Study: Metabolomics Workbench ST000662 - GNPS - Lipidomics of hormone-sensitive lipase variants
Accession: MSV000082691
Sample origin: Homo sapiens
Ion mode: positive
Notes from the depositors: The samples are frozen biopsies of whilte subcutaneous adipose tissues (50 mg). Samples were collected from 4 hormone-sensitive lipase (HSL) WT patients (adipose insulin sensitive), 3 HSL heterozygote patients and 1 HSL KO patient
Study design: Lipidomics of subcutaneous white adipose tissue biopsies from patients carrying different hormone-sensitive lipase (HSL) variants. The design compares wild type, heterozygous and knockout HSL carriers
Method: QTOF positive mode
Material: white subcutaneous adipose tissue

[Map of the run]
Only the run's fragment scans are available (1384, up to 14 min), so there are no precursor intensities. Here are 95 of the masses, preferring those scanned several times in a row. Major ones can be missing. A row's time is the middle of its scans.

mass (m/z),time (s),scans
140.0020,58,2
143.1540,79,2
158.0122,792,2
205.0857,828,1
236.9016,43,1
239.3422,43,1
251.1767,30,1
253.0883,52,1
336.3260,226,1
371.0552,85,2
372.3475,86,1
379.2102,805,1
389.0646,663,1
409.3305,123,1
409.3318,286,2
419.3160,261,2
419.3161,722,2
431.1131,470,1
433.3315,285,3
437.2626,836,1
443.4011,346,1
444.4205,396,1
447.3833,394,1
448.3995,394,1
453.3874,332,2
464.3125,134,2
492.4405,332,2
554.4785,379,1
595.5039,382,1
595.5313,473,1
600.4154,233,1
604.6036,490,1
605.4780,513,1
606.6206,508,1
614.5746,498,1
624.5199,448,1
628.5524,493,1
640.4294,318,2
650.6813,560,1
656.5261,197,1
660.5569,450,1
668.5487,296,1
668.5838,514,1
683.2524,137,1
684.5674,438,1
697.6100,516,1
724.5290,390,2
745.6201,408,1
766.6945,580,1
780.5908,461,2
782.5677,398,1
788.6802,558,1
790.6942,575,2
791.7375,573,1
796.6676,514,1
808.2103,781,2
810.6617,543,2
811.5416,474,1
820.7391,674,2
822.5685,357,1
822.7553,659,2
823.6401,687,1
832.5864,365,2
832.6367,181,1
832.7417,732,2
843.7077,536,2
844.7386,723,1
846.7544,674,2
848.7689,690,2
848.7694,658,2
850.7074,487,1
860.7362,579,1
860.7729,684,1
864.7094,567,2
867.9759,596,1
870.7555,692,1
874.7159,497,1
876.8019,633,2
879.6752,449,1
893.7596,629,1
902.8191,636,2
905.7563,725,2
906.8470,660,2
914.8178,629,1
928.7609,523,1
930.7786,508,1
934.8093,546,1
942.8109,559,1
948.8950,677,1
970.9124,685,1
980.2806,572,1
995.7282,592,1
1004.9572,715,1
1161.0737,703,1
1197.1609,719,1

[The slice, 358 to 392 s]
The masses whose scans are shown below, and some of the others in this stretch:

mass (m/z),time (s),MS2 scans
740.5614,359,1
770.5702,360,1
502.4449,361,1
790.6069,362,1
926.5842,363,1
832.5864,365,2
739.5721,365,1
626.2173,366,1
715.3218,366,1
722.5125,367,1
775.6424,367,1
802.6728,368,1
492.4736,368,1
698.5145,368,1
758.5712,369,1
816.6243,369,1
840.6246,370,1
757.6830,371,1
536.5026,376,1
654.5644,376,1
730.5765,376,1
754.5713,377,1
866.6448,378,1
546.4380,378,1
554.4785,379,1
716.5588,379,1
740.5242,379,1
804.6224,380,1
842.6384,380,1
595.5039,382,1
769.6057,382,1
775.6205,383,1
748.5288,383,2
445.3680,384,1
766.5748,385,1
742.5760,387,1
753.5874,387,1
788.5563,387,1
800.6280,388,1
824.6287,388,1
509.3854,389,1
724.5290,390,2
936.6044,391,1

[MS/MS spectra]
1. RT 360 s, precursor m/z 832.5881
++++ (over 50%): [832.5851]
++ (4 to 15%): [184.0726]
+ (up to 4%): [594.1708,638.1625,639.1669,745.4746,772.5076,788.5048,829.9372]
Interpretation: Level 3: PC 40:7 | C48H82NO8P | [M+H]+.
Fragment ions: m/z 184.0726 C5H15NO4P+; m/z 832.5851 precursor

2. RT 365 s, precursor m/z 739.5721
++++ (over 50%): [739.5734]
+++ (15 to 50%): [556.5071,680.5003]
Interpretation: C40H81N2NaO6P+; most likely C40H81N2O6P as [M+Na]+. No structure assigned. Class: Sphingolipids.
Fragment ions: m/z 680.5003 C37H72NNaO6P+; m/z 739.5734 precursor

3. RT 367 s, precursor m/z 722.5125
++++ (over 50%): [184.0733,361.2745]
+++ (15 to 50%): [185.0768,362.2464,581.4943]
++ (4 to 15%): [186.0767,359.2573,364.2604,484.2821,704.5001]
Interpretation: The ion is C41H73NO7P+. Class: Glycerophospholipids.
Fragment ions: m/z 184.0733 C5H15NO4P+; m/z 359.2573 C23H35O3+; m/z 361.2745 C23H37O3+; m/z 364.2604 C18H39NO4P+; m/z 484.2821 C25H43NO6P+; m/z 581.4943 C39H65O3+; m/z 704.5001 C41H71NO6P+

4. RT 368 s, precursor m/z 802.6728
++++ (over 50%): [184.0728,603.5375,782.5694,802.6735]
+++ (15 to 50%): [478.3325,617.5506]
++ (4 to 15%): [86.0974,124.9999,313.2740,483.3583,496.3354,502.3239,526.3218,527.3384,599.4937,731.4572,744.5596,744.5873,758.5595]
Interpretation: ether phosphatidylcholine; PC O-38:1; C46H92NO7P; [M+H]+.
Fragment ions: m/z 86.0974 C5H12N+; m/z 124.9999 C2H6O4P+; m/z 184.0728 C5H15NO4P+; m/z 313.2740 C19H37O3+; m/z 478.3325 C24H49NO6P+; m/z 744.5873 C42H83NO7P+; m/z 802.6735 precursor

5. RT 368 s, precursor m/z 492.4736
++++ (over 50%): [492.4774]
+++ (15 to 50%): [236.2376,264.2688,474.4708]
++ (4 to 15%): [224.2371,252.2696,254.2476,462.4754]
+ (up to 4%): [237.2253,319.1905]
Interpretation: A weak lead: Cer 32:1;O2, C32H63NO3, [M+H-H2O]+.
Fragment ions: m/z 224.2371 C15H30N+; m/z 236.2376 C16H30N+; m/z 252.2696 C17H34N+; m/z 254.2476 C16H32NO+; m/z 264.2688 C18H34N+; m/z 474.4708 C32H60NO+; m/z 492.4774 precursor

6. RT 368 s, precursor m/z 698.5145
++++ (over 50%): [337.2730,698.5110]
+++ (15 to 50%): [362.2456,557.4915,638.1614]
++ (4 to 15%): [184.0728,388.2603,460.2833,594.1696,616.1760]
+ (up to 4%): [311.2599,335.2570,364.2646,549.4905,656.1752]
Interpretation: The ion is C39H73NO7P+. Class: Glycerophospholipids.
Fragment ions: m/z 184.0728 C5H15NO4P+; m/z 311.2599 C19H35O3+; m/z 335.2570 C21H35O3+; m/z 337.2730 C21H37O3+; m/z 364.2646 C25H34NO+; m/z 388.2603 C20H39NO4P+; m/z 460.2833 C23H43NO6P+; m/z 549.4905 C35H65O4+; m/z 557.4915 C37H65O3+; m/z 698.5110 precursor

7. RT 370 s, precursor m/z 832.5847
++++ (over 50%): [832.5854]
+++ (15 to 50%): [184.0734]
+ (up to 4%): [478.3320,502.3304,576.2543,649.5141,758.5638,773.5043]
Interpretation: phosphatidylcholine; PC 40:7; C48H82NO8P; [M+H]+.
Fragment ions: m/z 184.0734 C5H15NO4P+; m/z 502.3304 C26H49NO6P+; m/z 758.5638 C46H79O6P+•; m/z 832.5854 precursor

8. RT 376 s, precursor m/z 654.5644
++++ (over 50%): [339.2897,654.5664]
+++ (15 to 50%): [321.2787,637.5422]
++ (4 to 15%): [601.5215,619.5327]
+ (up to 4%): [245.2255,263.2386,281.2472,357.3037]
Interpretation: C39H76NO6+; most likely C39H72O6 as [M+NH4]+. No structure assigned. Class: Fatty Acyls.
Fragment ions: m/z 245.2255 C18H29+; m/z 263.2386 C18H31O+; m/z 281.2472 C18H33O2+; m/z 321.2787 C21H37O2+; m/z 339.2897 C21H39O3+; m/z 601.5215 C39H69O4+; m/z 619.5327 C39H71O5+; m/z 637.5422 C39H73O6+; m/z 654.5664 precursor
Ranked candidates for C39H72O6 [M+NH4]+: CCCCCCCCC1OC1CCCCCCCC(=O)OCC(C)OC(=O)CCCCCCCC1OC1CCCCCCCC: 21%; CCCCCCCCC1OC1CCCCCCCC(=O)OCCCOC(=O)CCCCCCCC1OC1CCCCCCCC: 18%; CCCCCCC(O)CC=CCCCCCCCC(=O)OCCCOC(=O)CCCCCCCC=CCC(O)CCCCCC: 5%; not listed: 56%

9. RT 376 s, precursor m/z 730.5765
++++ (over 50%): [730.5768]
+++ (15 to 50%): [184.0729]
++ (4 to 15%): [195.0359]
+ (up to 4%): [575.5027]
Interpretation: Ion formula probably C41H81NO7P+. Class: Glycerophospholipids.
Fragment ions: m/z 184.0729 C5H15NO4P+; m/z 575.5027 C37H67O4+; m/z 730.5768 precursor

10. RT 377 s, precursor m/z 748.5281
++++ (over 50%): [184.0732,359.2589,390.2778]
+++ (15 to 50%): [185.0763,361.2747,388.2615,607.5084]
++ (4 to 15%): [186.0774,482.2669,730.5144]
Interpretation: The ion is C43H75NO7P+. Class: Glycerophospholipids.
Fragment ions: m/z 184.0732 C5H15NO4P+; m/z 359.2589 C23H35O3+; m/z 361.2747 C23H37O3+; m/z 482.2669 C25H41NO6P+; m/z 607.5084 C41H67O3+; m/z 730.5144 C43H73NO6P+

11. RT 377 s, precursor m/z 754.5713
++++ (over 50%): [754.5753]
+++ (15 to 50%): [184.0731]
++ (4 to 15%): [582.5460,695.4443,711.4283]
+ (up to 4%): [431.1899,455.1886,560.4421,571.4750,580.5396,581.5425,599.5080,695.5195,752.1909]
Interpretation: Ion formula probably C43H81NO7P+.
Fragment ions: m/z 184.0731 C5H15NO4P+; m/z 560.4421 C31H63NO5P+; m/z 571.4750 C37H63O4+; m/z 582.5460 C36H72NO4+; m/z 754.5753 precursor

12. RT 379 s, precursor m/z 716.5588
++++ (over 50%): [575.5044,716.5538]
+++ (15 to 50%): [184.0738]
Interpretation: Likely the lipid PC O-32:2 (C40H78NO7P, [M+H]+).
Fragment ions: m/z 184.0738 C5H15NO4P+; m/z 575.5044 C37H67O4+; m/z 716.5538 precursor

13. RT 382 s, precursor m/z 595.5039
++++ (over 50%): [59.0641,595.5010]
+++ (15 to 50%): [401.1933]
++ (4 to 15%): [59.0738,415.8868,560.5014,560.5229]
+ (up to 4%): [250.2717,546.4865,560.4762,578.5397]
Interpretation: The ion is C35H67N2O5+. Another ion of the same compound would help confirm this.

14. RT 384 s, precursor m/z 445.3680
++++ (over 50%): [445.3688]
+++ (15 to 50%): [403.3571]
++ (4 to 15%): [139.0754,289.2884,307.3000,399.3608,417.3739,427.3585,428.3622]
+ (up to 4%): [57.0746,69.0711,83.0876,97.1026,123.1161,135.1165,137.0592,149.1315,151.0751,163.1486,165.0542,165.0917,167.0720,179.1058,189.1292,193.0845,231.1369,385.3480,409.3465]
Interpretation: The ion is C29H49O3+.
Fragment ions: m/z 69.0711 C5H9+; m/z 123.1161 C9H15+; m/z 135.1165 C10H15+; m/z 137.0592 C8H9O2+; m/z 139.0754 C8H11O2+; m/z 149.1315 C11H17+; m/z 151.0751 C9H11O2+; m/z 163.1486 C12H19+; m/z 165.0542 C9H9O3+; m/z 165.0917 C10H13O2+; m/z 179.1058 C11H15O2+; m/z 231.1369 C15H19O2+; m/z 289.2884 C21H37+; m/z 307.3000 C21H39O+; m/z 385.3480 C27H45O+; m/z 399.3608 C28H47O+; m/z 403.3571 C27H47O2+; m/z 409.3465 C29H45O+; m/z 417.3739 C28H49O2+; m/z 427.3585 C29H47O2+; m/z 445.3688 precursor

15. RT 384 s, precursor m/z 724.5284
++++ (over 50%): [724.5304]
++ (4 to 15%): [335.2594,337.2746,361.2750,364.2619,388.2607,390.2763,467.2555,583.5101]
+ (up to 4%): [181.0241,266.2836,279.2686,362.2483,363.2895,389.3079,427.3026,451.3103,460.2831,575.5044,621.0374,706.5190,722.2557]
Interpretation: Likely the lipid PE O-36:5 (C41H74NO7P, [M+H]+).
Fragment ions: m/z 266.2836 C18H36N+; m/z 279.2686 C19H35O+; m/z 335.2594 C21H35O3+; m/z 337.2746 C21H37O3+; m/z 361.2750 C23H37O3+; m/z 363.2895 C23H39O3+; m/z 388.2607 C20H39NO4P+; m/z 390.2763 C20H41NO4P+; m/z 460.2831 C23H43NO6P+; m/z 467.2555 C25H40O6P+; m/z 575.5044 C37H67O4+; m/z 583.5101 C39H67O3+; m/z 706.5190 C41H73NO6P+; m/z 724.5304 precursor

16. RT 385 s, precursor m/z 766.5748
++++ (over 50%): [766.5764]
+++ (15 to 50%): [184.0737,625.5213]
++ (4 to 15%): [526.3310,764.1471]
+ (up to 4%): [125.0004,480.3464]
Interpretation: Lipid: PC O-36:5 (C44H80NO7P, [M+H]+).
Fragment ions: m/z 125.0004 C2H6O4P+; m/z 184.0737 C5H15NO4P+; m/z 480.3464 C24H51NO6P+; m/z 526.3310 C28H49NO6P+; m/z 766.5764 precursor

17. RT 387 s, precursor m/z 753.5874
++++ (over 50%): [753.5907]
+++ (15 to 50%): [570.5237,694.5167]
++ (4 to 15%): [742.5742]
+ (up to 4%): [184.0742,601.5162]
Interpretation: Likely the lipid SM 36:1;O2 (C41H83N2O6P, [M+Na]+).
Fragment ions: m/z 694.5167 C38H74NNaO6P+; m/z 753.5907 precursor

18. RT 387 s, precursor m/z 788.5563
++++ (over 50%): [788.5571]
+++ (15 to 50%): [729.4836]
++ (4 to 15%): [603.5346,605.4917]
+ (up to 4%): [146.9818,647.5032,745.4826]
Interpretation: Comes out with scan 16, and the two masses fit one molecule, C44H80NO7P, as [M+H]+ there and [M+Na]+ here. Likely the lipid PC O-36:5 (C44H80NO7P, [M+Na]+). Another ion of the same compound would help confirm this.
Fragment ions: m/z 146.9818 C2H5NaO4P+; m/z 729.4836 C41H71NaO7P+; m/z 788.5571 precursor

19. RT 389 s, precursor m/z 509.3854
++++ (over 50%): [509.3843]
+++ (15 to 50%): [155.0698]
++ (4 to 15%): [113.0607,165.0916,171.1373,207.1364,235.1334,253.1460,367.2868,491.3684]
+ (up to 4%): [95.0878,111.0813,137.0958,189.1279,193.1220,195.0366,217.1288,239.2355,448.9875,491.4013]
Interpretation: C30H53O6+; most likely C30H52O6 as [M+H]+. No structure assigned.
Fragment ions: m/z 111.0813 C7H11O+; m/z 113.0607 C6H9O2+; m/z 137.0958 C9H13O+; m/z 155.0698 C8H11O3+; m/z 165.0916 C10H13O2+; m/z 171.1373 C10H19O2+; m/z 189.1279 C13H17O+; m/z 193.1220 C12H17O2+; m/z 235.1334 C14H19O3+; m/z 239.2355 C16H31O+; m/z 367.2868 C22H39O4+; m/z 509.3843 precursor

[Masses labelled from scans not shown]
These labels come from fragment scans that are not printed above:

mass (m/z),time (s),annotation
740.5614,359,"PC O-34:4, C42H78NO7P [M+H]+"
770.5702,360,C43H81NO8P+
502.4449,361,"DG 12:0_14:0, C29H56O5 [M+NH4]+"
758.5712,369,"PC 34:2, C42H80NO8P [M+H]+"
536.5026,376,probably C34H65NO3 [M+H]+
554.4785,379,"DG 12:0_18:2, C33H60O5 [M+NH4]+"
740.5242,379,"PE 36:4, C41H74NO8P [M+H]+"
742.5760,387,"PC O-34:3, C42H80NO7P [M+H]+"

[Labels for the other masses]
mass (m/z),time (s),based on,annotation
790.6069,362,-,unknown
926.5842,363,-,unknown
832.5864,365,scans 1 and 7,"PC 40:7, C48H82NO8P [M+H]+"
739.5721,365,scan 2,probably C40H81N2O6P [M+Na]+
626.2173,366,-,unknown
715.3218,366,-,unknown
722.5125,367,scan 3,C41H73NO7P+
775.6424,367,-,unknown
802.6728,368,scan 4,"PC O-38:1, C46H92NO7P [M+H]+"
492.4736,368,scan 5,"tentatively Cer 32:1;O2, C32H63NO3 [M+H-H2O]+"
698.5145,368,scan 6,C39H73NO7P+
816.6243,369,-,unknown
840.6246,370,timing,probably [M+K]+ of the molecule that gives 802.6728 (PC O-38:1)
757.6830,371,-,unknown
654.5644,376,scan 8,probably C39H72O6 [M+NH4]+
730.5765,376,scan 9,tentatively C41H81NO7P+
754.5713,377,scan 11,tentatively C43H81NO7P+
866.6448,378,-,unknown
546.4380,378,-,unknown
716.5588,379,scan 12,"likely PC O-32:2, C40H78NO7P [M+H]+"
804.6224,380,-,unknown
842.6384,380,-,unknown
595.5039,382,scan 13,probably C35H67N2O5+
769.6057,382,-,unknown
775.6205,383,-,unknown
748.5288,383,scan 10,C43H75NO7P+
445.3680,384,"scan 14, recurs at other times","C29H49O3+ (perhaps background, or a peak's tail)"
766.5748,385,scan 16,"PC O-36:5, C44H80NO7P [M+H]+"
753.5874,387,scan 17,"likely SM 36:1;O2, C41H83N2O6P [M+Na]+"
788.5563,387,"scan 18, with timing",probably [M+Na]+ of the molecule that gives 766.5748 (PC O-36:5)
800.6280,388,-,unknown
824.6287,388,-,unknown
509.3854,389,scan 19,probably C30H52O6 [M+H]+
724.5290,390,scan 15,"likely PE O-36:5, C41H74NO7P [M+H]+"
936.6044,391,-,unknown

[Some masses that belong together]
- At 368 s, 2 masses probably come from one molecule, PC O-38:1 (C46H92NO7P): 802.6728 [M+H]+ and 840.6246 [M+K]+.
- At 385 s, 2 masses probably come from one molecule, PC O-36:5 (C44H80NO7P): 766.5748 [M+H]+ and 788.5563 [M+Na]+.